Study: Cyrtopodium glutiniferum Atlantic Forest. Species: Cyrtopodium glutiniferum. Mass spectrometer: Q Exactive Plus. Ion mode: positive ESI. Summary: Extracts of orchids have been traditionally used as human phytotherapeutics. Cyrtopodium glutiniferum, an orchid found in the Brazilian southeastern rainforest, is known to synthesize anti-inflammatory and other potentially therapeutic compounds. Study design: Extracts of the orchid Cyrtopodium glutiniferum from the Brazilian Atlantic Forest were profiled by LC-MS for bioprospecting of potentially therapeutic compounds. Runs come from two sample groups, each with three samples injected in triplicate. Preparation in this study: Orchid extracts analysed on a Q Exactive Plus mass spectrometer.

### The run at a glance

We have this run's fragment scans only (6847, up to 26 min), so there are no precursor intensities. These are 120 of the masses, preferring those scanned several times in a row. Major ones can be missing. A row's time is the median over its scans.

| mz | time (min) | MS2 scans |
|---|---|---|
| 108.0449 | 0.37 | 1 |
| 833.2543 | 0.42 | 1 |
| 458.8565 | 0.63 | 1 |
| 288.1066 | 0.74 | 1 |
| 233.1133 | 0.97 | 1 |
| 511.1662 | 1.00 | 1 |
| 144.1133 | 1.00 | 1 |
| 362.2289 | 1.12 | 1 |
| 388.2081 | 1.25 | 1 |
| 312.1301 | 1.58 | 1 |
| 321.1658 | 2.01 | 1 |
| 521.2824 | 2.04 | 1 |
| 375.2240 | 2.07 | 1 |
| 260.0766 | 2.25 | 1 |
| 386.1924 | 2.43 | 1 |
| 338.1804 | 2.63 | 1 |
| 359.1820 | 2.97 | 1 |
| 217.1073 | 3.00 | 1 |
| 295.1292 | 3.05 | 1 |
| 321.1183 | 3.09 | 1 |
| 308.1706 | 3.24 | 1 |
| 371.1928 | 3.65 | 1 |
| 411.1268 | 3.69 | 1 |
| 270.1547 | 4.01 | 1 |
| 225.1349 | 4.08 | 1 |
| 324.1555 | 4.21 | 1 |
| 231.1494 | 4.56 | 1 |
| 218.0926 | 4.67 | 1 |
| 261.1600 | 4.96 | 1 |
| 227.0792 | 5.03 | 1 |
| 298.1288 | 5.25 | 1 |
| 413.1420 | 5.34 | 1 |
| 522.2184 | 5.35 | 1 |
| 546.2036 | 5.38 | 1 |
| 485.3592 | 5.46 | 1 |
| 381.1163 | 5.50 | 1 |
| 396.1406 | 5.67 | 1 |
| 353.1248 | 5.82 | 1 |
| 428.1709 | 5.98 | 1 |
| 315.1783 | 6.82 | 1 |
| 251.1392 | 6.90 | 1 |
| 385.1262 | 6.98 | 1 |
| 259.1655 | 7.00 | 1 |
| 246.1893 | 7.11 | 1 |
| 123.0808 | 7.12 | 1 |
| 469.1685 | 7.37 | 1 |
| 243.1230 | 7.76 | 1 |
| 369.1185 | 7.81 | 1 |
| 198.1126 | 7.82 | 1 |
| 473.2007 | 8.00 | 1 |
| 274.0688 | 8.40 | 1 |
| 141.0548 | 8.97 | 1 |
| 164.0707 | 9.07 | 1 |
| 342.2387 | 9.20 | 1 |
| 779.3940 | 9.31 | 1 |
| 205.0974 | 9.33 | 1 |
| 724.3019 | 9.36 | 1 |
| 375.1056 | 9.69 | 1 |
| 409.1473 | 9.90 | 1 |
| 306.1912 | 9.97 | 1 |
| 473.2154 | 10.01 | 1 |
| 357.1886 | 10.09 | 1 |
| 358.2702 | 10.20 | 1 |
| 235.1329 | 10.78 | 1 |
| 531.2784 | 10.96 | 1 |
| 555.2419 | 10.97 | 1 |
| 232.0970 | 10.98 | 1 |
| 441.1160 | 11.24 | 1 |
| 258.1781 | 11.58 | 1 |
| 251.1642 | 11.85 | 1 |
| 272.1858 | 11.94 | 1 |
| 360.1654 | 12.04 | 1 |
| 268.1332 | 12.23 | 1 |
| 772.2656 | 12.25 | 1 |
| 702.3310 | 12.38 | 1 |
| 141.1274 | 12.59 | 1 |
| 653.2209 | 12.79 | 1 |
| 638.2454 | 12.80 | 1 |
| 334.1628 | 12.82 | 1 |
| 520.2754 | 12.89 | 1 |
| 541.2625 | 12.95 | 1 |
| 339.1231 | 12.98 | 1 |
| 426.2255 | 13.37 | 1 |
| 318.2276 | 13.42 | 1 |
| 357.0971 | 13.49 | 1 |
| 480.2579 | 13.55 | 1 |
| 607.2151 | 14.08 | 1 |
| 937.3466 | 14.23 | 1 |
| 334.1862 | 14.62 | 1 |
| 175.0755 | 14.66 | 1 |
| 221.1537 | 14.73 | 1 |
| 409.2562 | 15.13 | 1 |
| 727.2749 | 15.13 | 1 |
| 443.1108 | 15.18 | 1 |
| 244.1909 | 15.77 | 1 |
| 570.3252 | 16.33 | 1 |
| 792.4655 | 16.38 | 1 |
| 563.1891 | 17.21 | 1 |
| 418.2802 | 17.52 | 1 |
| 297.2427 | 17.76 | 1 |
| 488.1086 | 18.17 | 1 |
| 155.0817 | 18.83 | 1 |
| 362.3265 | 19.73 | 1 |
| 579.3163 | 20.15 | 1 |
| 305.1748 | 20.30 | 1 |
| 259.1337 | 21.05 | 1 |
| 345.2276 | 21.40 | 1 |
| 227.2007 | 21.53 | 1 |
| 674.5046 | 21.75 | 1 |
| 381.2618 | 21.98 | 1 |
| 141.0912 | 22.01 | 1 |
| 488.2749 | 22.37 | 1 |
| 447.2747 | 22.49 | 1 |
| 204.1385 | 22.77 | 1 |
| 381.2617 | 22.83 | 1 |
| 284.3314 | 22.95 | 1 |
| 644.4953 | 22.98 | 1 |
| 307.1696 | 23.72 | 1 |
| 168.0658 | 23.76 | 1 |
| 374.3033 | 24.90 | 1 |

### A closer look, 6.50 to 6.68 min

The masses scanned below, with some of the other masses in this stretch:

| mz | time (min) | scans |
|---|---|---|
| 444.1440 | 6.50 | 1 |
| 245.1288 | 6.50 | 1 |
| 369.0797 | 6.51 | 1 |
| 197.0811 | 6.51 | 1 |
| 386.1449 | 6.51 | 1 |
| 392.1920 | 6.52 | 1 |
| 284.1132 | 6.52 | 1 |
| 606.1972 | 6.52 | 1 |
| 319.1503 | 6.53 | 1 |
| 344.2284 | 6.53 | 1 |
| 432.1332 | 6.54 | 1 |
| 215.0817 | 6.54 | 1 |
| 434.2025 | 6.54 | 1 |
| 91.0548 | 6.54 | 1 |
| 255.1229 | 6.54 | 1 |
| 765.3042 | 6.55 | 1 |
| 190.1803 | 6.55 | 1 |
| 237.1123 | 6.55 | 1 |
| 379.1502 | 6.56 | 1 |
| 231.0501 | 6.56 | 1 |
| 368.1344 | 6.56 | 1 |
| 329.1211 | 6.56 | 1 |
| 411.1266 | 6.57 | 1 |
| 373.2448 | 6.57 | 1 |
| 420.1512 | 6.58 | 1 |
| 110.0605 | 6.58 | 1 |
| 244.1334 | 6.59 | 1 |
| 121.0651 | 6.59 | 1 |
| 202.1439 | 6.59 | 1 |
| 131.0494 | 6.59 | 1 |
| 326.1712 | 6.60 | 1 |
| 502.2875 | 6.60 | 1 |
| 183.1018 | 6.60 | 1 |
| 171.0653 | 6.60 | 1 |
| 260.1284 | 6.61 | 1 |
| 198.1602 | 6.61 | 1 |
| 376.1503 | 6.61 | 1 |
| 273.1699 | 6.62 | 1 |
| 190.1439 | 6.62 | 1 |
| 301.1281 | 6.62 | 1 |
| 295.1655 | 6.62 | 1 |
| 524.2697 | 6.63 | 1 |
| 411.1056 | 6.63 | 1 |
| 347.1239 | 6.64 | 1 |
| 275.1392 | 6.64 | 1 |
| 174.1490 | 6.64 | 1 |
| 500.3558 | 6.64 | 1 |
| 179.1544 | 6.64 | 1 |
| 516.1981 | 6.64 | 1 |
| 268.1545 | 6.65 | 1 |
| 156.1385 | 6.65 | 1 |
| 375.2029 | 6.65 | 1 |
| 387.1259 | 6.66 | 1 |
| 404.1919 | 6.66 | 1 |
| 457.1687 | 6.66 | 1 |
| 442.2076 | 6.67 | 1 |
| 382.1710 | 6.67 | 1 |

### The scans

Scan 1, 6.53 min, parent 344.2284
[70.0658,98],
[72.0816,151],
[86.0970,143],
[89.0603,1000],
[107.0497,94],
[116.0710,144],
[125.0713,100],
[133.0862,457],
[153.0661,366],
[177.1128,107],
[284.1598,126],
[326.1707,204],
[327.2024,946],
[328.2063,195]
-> Tentatively heptaethylene glycol, OCCOCCOCCOCCOCCOCCOCCO (C14H30O8, [M+NH4]+). Confidence 0.61.
Peak assignments:
- 327.2024 C14H31O8+
- 177.1128 C8H17O4+
- 133.0862 C6H13O3+
- 107.0497 C7H7O+
- 89.0603 C4H9O2+
Structure candidates for C14H30O8 [M+NH4]+, most likely first:
- heptaethylene glycol, OCCOCCOCCOCCOCCOCCOCCO, p=0.61
- not listed, p=0.39

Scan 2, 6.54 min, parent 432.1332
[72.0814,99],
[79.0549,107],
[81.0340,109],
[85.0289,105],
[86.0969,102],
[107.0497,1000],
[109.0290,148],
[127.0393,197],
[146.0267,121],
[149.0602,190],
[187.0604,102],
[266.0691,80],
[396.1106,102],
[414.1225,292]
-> Candidate ion formulas, none certain: C18H26NO9S+, score 0.20. Small ions: 127.0393 C6H7O3+, 109.0290 C6H5O2+, 107.0497 C7H7O+, 86.0969 C5H12N+, 85.0289 C4H5O2+, 81.0340 C5H5O+, 79.0549 C6H7+, 72.0814 C4H10N+.

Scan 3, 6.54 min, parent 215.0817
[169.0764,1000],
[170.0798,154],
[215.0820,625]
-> Ion C12H11N2O2+, likely [M+H]+ of C12H10N2O2; structure open. Confidence 0.99.
Peak assignments:
- 215.0820 C12H11N2O2+ (precursor)
- 169.0764 C11H9N2+
Structure candidates for C12H10N2O2 [M+H]+, most likely first:
- 4,9-dihydro-3H-pyrido[3,4-b]indole-3-carboxylic acid, O=C(O)C1Cc2c([nH]c3ccccc23)C=N1, p=0.15
- 1H-perimidin-2-ylmethanediol, OC(O)C1=Nc2cccc3cccc(c23)N1, p=0.04
- 3,6-dihydropyrrolo[3,2-e]indol-2-ylmethyl formate, O=COCc1cc2c(ccc3[nH]ccc32)[nH]1, p=0.03
- not listed, p=0.78

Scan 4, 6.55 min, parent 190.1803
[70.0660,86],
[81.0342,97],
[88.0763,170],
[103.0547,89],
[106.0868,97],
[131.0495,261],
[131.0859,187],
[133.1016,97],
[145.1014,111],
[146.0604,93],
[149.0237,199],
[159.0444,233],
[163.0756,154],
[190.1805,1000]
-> Ion formula C10H24NO2+; adduct and structure open.

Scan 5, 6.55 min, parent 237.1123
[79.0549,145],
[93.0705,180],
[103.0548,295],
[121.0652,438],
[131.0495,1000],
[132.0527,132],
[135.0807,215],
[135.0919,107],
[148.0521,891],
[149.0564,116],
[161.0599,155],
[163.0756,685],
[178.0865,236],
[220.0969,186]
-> Ion C13H17O4+, likely [M+H]+ of C13H16O4; structure open. Confidence 0.97.
Peak assignments:
- 163.0756 C10H11O2+
- 161.0599 C10H9O2+
- 148.0521 C9H8O2+•
- 135.0807 C9H11O+
- 131.0495 C9H7O+
- 121.0652 C8H9O+
- 103.0548 C8H7+
- 93.0705 C7H9+
- 79.0549 C6H7+

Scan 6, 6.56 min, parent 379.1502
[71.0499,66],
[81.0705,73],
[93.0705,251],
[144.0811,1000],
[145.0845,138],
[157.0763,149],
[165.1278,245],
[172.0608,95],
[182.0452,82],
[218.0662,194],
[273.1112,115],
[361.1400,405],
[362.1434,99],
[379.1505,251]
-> Ion C18H23N2O7+, likely [M+H]+ of C18H22N2O7; structure open. Confidence 0.95.
Peak assignments:
- 379.1505 C18H23N2O7+ (precursor)
- 361.1400 C18H21N2O6+
- 218.0662 C8H12NO6+
- 182.0452 C8H8NO4+
- 172.0608 C7H10NO4+
- 165.1278 C11H17O+
- 157.0763 C10H9N2+
- 144.0811 C10H10N+
- 93.0705 C7H9+
- 81.0705 C6H9+
- 71.0499 C4H7O+
Structure candidates for C18H22N2O7 [M+H]+, most likely first:
- O=C(CN1Cc2[nH]c3ccccc3c2CC1C(=O)O)C(O)C(O)C(O)CO (in silico), p=0.06
- O=C(O)C1Cc2c([nH]c3ccccc23)CN1CC1(O)OC(CO)C(O)C1O (in silico), p=0.04
- not listed, p=0.90

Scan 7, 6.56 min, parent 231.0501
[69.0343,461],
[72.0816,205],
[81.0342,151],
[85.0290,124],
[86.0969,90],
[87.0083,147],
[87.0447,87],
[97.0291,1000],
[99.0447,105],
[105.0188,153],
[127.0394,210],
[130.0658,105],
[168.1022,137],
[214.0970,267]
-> Ion formula C9H11O7+; adduct and structure open. Confidence 0.99.
Peak assignments:
- 127.0394 C6H7O3+
- 105.0188 C3H5O4+
- 99.0447 C5H7O2+
- 97.0291 C5H5O2+
- 87.0447 C4H7O2+
- 87.0083 C3H3O3+
- 85.0290 C4H5O2+
- 81.0342 C5H5O+
- 69.0343 C4H5O+
Structure candidates, most likely first:
- O=C(O)CC(=O)OCC1OC(O)C(O)C(O)C1O as [M+H-2H2O]+, p=0.11
- O=C(O)CC(=O)OC1C(O)C(O)OC(CO)C1O as [M+H-2H2O]+, p=0.07
- O=C1CC(=O)OC2C(O)C(O)OC(CO1)C2O as [M+H-H2O]+, p=0.05
- not listed, p=0.77

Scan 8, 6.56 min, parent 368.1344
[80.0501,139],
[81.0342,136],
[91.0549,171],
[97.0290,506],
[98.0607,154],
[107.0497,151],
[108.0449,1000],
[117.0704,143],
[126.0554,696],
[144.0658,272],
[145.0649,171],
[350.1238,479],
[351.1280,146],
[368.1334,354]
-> Ion formula C17H22NO8+; adduct and structure open. Confidence 0.95.
Peak assignments:
- 368.1334 C17H22NO8+ (precursor)
- 145.0649 C10H9O+
- 144.0658 C6H10NO3+
- 126.0554 C6H8NO2+
- 117.0704 C9H9+
- 108.0449 C6H6NO+
- 107.0497 C7H7O+
- 98.0607 C5H8NO+
- 97.0290 C5H5O2+
- 91.0549 C7H7+
- 81.0342 C5H5O+
- 80.0501 C5H6N+

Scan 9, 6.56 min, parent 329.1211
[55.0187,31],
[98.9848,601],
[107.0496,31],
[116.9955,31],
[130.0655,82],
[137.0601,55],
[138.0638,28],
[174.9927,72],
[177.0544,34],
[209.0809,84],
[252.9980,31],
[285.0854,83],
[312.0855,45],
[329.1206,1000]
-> Ion C13H22NaO8+, likely [M+Na]+ of C13H22O8; structure open. This ion alone may not settle the call. Confidence 0.93.
Peak assignments:
- 329.1206 C13H22NaO8+ (precursor)
- 209.0809 C11H13O4+
- 177.0544 C10H9O3+
- 137.0601 C8H9O2+
- 107.0496 C7H7O+
- 55.0187 C3H3O+

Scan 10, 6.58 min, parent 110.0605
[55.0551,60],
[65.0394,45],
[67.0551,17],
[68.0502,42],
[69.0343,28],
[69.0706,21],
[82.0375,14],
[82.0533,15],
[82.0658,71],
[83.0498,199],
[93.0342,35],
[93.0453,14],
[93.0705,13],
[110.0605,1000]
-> Ion formula C6H8NO+; adduct and structure open. Confidence 0.95.
Peak assignments:
- 110.0605 C6H8NO+ (precursor)
- 93.0342 C6H5O+
- 83.0498 C5H7O+
- 82.0658 C5H8N+
- 69.0343 C4H5O+
- 68.0502 C4H6N+
- 67.0551 C5H7+
- 65.0394 C5H5+
- 55.0551 C4H7+

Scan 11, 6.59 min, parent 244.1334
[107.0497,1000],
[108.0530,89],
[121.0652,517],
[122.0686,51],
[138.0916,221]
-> Ion C15H18NO2+, likely [M+H]+ of C15H17NO2; structure open. Confidence 0.99.
Peak assignments:
- 138.0916 C8H12NO+
- 121.0652 C8H9O+
- 107.0497 C7H7O+
Structure candidates for C15H17NO2 [M+H]+, most likely first:
- 4-[2-[(4-hydroxyphenyl)methylamino]ethyl]phenol, Oc1ccc(CCNCc2ccc(O)cc2)cc1, p=0.22
- not listed, p=0.78

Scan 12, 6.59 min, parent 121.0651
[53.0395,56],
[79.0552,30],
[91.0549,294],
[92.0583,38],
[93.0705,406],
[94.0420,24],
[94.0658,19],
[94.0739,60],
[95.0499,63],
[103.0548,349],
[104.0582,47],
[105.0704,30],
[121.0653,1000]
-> Ion formula C8H9O+; adduct and structure open. Confidence 1.00.
Peak assignments:
- 121.0653 C8H9O+ (precursor)
- 103.0548 C8H7+
- 95.0499 C6H7O+
- 93.0705 C7H9+
- 91.0549 C7H7+
- 79.0552 C6H7+
- 53.0395 C4H5+

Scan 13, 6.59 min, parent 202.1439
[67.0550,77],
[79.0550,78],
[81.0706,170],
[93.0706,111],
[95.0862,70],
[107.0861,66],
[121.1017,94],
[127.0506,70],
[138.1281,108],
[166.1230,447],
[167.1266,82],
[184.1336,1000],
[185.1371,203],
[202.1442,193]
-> Ion C10H20NO3+, likely [M+H]+ of C10H19NO3; structure open. Confidence 0.81.
Peak assignments:
- 202.1442 C10H20NO3+ (precursor)
- 184.1336 C10H18NO2+
- 166.1230 C10H16NO+
- 138.1281 C9H16N+
- 121.1017 C9H13+
- 107.0861 C8H11+
- 95.0862 C7H11+
- 93.0706 C7H9+
- 81.0706 C6H9+
- 79.0550 C6H7+
- 67.0550 C5H7+
Structure candidates for C10H19NO3 [M+H]+, most likely first:
- 10-amino-9-oxodecanoic acid, NCC(=O)CCCCCCCC(=O)O, p=0.10
- not listed, p=0.90

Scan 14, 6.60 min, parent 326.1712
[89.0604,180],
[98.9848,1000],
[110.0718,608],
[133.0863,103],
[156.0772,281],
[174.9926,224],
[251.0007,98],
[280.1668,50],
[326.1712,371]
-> Ion C15H24N3O5+, likely [M+H]+ of C15H23N3O5; structure open.

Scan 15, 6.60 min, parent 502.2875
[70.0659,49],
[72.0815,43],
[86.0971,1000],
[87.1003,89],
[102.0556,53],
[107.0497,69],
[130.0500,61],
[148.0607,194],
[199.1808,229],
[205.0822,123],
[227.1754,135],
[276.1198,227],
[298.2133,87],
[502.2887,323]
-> Ion C22H40N5O8+, likely [M+H]+ of C22H39N5O8; structure open. Confidence 0.99.
Peak assignments:
- 502.2887 C22H40N5O8+ (precursor)
- 298.2133 C15H28N3O3+
- 276.1198 C10H18N3O6+
- 205.0822 C7H13N2O5+
- 199.1808 C11H23N2O+
- 148.0607 C5H10NO4+
- 130.0500 C5H8NO3+
- 107.0497 C7H7O+
- 102.0556 C4H8NO2+
- 86.0971 C5H12N+
- 72.0815 C4H10N+
- 70.0659 C4H8N+

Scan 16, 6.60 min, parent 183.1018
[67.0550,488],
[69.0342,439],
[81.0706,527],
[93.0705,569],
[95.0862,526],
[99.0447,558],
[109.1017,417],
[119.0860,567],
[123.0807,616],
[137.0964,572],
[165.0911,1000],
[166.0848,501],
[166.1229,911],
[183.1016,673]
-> Losses from the precursor: H2O to 165.0911, CH2O2 to 137.0964, C2H4O2 to 123.0807, CH2O2 + H2O to 119.0860. Small ions: 137.0964 C9H13O+, 123.0807 C8H11O+, 119.0860 C9H11+, 109.1017 C8H13+, 99.0447 C5H7O2+, 95.0862 C7H11+, 93.0705 C7H9+, 81.0706 C6H9+, 69.0342 C4H5O+, 67.0550 C5H7+.

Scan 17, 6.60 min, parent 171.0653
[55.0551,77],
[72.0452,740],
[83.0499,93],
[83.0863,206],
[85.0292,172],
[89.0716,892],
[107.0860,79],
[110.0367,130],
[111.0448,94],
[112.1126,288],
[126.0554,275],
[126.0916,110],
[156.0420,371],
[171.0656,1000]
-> Ion C8H11O4+, likely [M+H]+ of C8H10O4; structure open.

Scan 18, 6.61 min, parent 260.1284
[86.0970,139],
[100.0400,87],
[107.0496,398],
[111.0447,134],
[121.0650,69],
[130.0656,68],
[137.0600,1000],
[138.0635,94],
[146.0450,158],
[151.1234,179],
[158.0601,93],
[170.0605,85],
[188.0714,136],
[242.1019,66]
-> Ion C15H18NO3+, likely [M+H]+ of C15H17NO3; structure open. Confidence 0.99.
Peak assignments:
- 188.0714 C11H10NO2+
- 170.0605 C11H8NO+
- 158.0601 C10H8NO+
- 137.0600 C8H9O2+
- 130.0656 C9H8N+
- 121.0650 C8H9O+
- 111.0447 C6H7O2+
- 107.0496 C7H7O+
- 100.0400 C4H6NO2+
- 86.0970 C5H12N+
Structure candidates for C15H17NO3 [M+H]+, most likely first:
- 4-[[(4-hydroxyphenyl)methylamino]methyl]-2-methoxyphenol, COc1cc(CNCc2ccc(O)cc2)ccc1O, p=0.07
- Oc1ccc(CCNCc2ccccc2O)cc1O, p=0.05
- not listed, p=0.88

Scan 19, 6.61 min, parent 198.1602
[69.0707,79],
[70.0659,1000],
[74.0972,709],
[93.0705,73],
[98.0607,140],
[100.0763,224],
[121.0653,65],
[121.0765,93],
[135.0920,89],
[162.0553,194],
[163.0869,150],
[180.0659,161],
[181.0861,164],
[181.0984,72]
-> Ion formula C10H20N3O+; adduct and structure open. This ion alone may not settle the call. Confidence 0.90.
Peak assignments:
- 135.0920 C8H11N2+
- 121.0765 C7H9N2+
- 100.0763 C5H10NO+
- 98.0607 C5H8NO+
- 93.0705 C7H9+
- 74.0972 C4H12N+
- 70.0659 C4H8N+
- 69.0707 C5H9+

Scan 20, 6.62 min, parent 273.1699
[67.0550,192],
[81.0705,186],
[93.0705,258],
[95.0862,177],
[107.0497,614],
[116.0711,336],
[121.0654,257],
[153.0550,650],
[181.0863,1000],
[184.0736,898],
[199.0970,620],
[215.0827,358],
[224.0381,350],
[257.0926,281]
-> Small ions: 95.0862 C7H11+, 93.0705 C7H9+, 81.0705 C6H9+.

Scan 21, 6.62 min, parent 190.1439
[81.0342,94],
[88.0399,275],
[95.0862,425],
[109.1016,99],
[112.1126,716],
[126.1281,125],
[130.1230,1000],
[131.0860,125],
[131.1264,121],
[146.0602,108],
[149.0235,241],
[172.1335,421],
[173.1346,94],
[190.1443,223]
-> Ion C9H20NO3+, likely [M+H]+ of C9H19NO3; structure open. Confidence 0.97.
Peak assignments:
- 190.1443 C9H20NO3+ (precursor)
- 172.1335 C9H18NO2+
- 130.1230 C7H16NO+
- 126.1281 C8H16N+
- 112.1126 C7H14N+
- 109.1016 C8H13+
- 95.0862 C7H11+
- 88.0399 C3H6NO2+
- 81.0342 C5H5O+
Structure candidates for C9H19NO3 [M+H]+, most likely first:
- CCCCCC(O)C(N)CC(=O)O (in silico), p=0.13
- not listed, p=0.87

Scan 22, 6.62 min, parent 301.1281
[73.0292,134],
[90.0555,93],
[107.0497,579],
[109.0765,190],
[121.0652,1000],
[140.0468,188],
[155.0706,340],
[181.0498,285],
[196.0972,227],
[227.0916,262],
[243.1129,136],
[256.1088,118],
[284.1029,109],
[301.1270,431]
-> Ion C14H21O7+, likely [M+H]+ of C14H20O7; structure open. Confidence 0.95.
Peak assignments:
- 301.1270 C14H21O7+ (precursor)
- 227.0916 C11H15O5+
- 181.0498 C9H9O4+
- 155.0706 C8H11O3+
- 140.0468 C7H8O3+•
- 121.0652 C8H9O+
- 107.0497 C7H7O+
- 73.0292 C3H5O2+

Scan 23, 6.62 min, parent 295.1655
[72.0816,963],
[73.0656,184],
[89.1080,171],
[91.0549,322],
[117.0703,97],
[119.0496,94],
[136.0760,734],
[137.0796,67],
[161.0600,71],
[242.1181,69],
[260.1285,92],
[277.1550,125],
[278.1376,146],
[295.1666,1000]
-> Ion C15H23N2O4+, likely [M+H]+ of C15H22N2O4; structure open. Confidence 0.97.
Peak assignments:
- 295.1666 C15H23N2O4+ (precursor)
- 277.1550 C15H21N2O3+
- 260.1285 C15H18NO3+
- 242.1181 C15H16NO2+
- 161.0600 C10H9O2+
- 136.0760 C8H10NO+
- 119.0496 C8H7O+
- 117.0703 C9H9+
- 91.0549 C7H7+
- 89.1080 C4H13N2+
- 73.0656 C4H9O+
- 72.0816 C4H10N+

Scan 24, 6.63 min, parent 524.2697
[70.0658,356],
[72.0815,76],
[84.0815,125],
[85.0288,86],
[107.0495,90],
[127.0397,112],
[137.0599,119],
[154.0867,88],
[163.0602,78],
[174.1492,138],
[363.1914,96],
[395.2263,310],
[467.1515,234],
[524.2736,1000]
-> Comes out with scan 15, and the two masses fit one molecule, C22H39N5O8, as [M+H]+ there and [M+Na]+ here. The ion is then C22H39N5NaO8+.
Peak assignments:
- 524.2736 C22H39N5NaO8+ (precursor)
- 363.1914 C17H28N2NaO5+
- 174.1492 C9H20NO2+
- 154.0867 C8H12NO2+
- 137.0599 C8H9O2+
- 127.0397 C6H7O3+
- 107.0495 C7H7O+
- 85.0288 C4H5O2+
- 84.0815 C5H10N+
- 72.0815 C4H10N+
- 70.0658 C4H8N+

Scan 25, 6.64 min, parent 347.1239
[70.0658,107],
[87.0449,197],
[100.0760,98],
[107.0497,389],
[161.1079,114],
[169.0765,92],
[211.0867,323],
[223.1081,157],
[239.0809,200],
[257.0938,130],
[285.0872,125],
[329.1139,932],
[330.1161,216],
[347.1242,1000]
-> Ion C17H19N2O6+, likely [M+H]+ of C17H18N2O6; structure open. Confidence 0.91.
Peak assignments:
- 347.1242 C17H19N2O6+ (precursor)
- 329.1139 C17H17N2O5+
- 257.0938 C14H13N2O3+
- 223.1081 C11H15N2O3+
- 211.0867 C13H11N2O+
- 169.0765 C11H9N2+
- 161.1079 C10H13N2+
- 107.0497 C7H7O+
- 100.0760 C5H10NO+
- 87.0449 C4H7O2+
- 70.0658 C4H8N+
Structure candidates for C17H18N2O6 [M+H]+, most likely first:
- O=C(c1nccc2c1[nH]c1ccccc12)C(O)C(O)C(O)C(O)CO (in silico), p=0.12
- not listed, p=0.88

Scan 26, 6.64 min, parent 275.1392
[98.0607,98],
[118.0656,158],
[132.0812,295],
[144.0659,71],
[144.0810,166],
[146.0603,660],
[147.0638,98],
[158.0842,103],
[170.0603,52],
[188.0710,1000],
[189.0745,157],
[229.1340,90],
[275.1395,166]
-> Ion formula C15H19N2O3+; adduct and structure open. Confidence 1.00.
Peak assignments:
- 275.1395 C15H19N2O3+ (precursor)
- 229.1340 C14H17N2O+
- 188.0710 C11H10NO2+
- 170.0603 C11H8NO+
- 158.0842 C10H10N2+•
- 146.0603 C9H8NO+
- 144.0810 C10H10N+
- 144.0659 C6H10NO3+
- 132.0812 C9H10N+
- 118.0656 C8H8N+
- 98.0607 C5H8NO+

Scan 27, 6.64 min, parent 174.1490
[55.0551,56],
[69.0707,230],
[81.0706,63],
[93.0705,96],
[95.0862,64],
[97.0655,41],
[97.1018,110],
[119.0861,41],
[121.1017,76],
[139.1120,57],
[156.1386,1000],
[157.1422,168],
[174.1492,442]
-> Ion formula C9H20NO2+; adduct and structure open. Confidence 1.00.
Peak assignments:
- 174.1492 C9H20NO2+ (precursor)
- 156.1386 C9H18NO+
- 139.1120 C9H15O+
- 121.1017 C9H13+
- 97.1018 C7H13+
- 97.0655 C6H9O+
- 95.0862 C7H11+
- 93.0705 C7H9+
- 81.0706 C6H9+
- 69.0707 C5H9+
- 55.0551 C4H7+

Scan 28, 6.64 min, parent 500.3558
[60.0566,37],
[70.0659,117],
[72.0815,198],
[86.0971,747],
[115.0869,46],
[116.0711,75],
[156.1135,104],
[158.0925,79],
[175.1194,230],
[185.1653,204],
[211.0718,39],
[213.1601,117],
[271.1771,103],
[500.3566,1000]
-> Ion formula C23H46N7O5+; adduct and structure open. Confidence 0.99. Likely class: Polypeptides.
Peak assignments:
- 500.3566 C23H46N7O5+ (precursor)
- 271.1771 C12H23N4O3+
- 213.1601 C11H21N2O2+
- 211.0718 C9H11N2O4+
- 185.1653 C10H21N2O+
- 175.1194 C6H15N4O2+
- 158.0925 C6H12N3O2+
- 156.1135 C7H14N3O+
- 116.0711 C5H10NO2+
- 115.0869 C5H11N2O+
- 86.0971 C5H12N+
- 72.0815 C4H10N+
- 70.0659 C4H8N+

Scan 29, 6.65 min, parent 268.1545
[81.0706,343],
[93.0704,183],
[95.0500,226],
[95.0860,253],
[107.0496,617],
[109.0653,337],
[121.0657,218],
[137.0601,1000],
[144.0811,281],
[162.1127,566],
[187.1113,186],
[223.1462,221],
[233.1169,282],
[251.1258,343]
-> Ion formula C14H22NO4+; adduct and structure open. Confidence 1.00.
Peak assignments:
- 162.1127 C7H16NO3+
- 137.0601 C8H9O2+
- 121.0657 C8H9O+
- 109.0653 C7H9O+
- 107.0496 C7H7O+
- 95.0860 C7H11+
- 95.0500 C6H7O+
- 93.0704 C7H9+
- 81.0706 C6H9+

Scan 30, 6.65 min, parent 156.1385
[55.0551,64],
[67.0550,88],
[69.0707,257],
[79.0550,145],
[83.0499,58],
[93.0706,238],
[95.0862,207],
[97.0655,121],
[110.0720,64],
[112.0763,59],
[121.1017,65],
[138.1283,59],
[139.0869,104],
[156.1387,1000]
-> Ion formula C9H18NO+; adduct and structure open. Confidence 0.99.
Peak assignments:
- 156.1387 C9H18NO+ (precursor)
- 138.1283 C9H16N+
- 121.1017 C9H13+
- 112.0763 C6H10NO+
- 97.0655 C6H9O+
- 95.0862 C7H11+
- 93.0706 C7H9+
- 83.0499 C5H7O+
- 79.0550 C6H7+
- 69.0707 C5H9+
- 67.0550 C5H7+
- 55.0551 C4H7+
Structure candidates for C9H19NO2 [M+H-H2O]+, most likely first:
- 9-aminononanoic acid, NCCCCCCCCC(=O)O, p=0.15
- not listed, p=0.85

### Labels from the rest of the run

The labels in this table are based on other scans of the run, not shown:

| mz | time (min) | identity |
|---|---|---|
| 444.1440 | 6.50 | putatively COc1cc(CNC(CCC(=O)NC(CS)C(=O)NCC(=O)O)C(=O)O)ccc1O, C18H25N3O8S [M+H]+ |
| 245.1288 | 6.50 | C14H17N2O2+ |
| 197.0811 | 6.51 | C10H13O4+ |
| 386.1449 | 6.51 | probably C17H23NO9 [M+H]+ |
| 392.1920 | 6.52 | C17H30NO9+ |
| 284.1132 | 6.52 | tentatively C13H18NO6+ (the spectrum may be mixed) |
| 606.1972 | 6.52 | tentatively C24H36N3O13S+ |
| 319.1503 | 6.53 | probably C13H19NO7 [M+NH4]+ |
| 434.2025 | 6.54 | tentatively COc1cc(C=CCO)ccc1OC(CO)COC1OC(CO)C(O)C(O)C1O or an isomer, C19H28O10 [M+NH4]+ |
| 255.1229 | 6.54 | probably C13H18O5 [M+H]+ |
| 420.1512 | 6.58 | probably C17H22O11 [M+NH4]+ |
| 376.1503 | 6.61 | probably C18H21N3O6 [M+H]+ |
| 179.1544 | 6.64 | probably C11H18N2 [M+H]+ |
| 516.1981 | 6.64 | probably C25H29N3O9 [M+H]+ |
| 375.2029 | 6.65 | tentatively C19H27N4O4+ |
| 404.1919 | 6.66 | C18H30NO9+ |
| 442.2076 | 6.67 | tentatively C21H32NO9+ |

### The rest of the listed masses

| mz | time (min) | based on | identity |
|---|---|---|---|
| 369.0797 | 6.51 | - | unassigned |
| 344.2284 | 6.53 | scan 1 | tentatively heptaethylene glycol, C14H30O8 [M+NH4]+, usually a lab contaminant |
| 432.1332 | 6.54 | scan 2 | unassigned |
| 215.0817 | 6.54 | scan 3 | probably C12H10N2O2 [M+H]+ |
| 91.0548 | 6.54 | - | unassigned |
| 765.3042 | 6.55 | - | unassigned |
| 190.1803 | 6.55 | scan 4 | probably C10H24NO2+ |
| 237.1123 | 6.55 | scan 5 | probably C13H16O4 [M+H]+ |
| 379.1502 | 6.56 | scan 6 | probably C18H22N2O7 [M+H]+ |
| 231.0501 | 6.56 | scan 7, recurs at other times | C9H11O7+ (perhaps background, or a peak's tail) |
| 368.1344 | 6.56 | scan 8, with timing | probably [M+H-H2O]+ of the molecule that gives 386.1449 (C17H23NO9) |
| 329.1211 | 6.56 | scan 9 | probably C13H22O8 [M+Na]+ |
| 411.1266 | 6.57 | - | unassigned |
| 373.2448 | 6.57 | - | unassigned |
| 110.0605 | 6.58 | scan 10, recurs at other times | C6H8NO+ (perhaps background, or a peak's tail) |
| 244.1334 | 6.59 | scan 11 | probably C15H17NO2 [M+H]+ |
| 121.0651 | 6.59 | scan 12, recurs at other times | C8H9O+ (perhaps background, or a peak's tail) |
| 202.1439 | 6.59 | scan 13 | probably C10H19NO3 [M+H]+ |
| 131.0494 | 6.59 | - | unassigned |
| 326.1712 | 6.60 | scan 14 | probably C15H23N3O5 [M+H]+ |
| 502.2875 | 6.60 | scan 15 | probably C22H39N5O8 [M+H]+ |
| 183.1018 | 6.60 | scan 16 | unassigned |
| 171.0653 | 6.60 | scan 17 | probably C8H10O4 [M+H]+ |
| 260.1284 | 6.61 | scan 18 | probably C15H17NO3 [M+H]+ |
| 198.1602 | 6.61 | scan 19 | probably C10H20N3O+ |
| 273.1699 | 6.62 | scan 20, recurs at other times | unassigned (perhaps background, or a peak's tail) |
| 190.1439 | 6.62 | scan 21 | probably C9H19NO3 [M+H]+ |
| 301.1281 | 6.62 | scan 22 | probably C14H20O7 [M+H]+ |
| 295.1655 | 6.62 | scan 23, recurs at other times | probably C15H22N2O4 [M+H]+ (perhaps background, or a peak's tail) |
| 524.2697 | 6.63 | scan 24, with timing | probably [M+Na]+ of the molecule that gives 502.2875 (C22H39N5O8) |
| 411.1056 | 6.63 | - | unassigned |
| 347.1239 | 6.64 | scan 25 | probably C17H18N2O6 [M+H]+ |
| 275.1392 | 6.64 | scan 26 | C15H19N2O3+ |
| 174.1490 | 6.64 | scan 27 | C9H20NO2+ |
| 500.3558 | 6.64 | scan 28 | C23H46N7O5+ |
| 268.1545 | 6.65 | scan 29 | C14H22NO4+ |
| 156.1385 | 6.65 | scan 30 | C9H18NO+ |
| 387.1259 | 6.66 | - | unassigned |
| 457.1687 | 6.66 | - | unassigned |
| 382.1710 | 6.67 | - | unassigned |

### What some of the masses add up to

- At 6.51 min, 2 masses probably come from one molecule, C17H23NO9: 386.1449 [M+H]+ and 368.1344 [M+H-H2O]+.
- At 6.60 min, 2 masses probably come from one molecule, C22H39N5O8: 502.2875 [M+H]+ and 524.2697 [M+Na]+.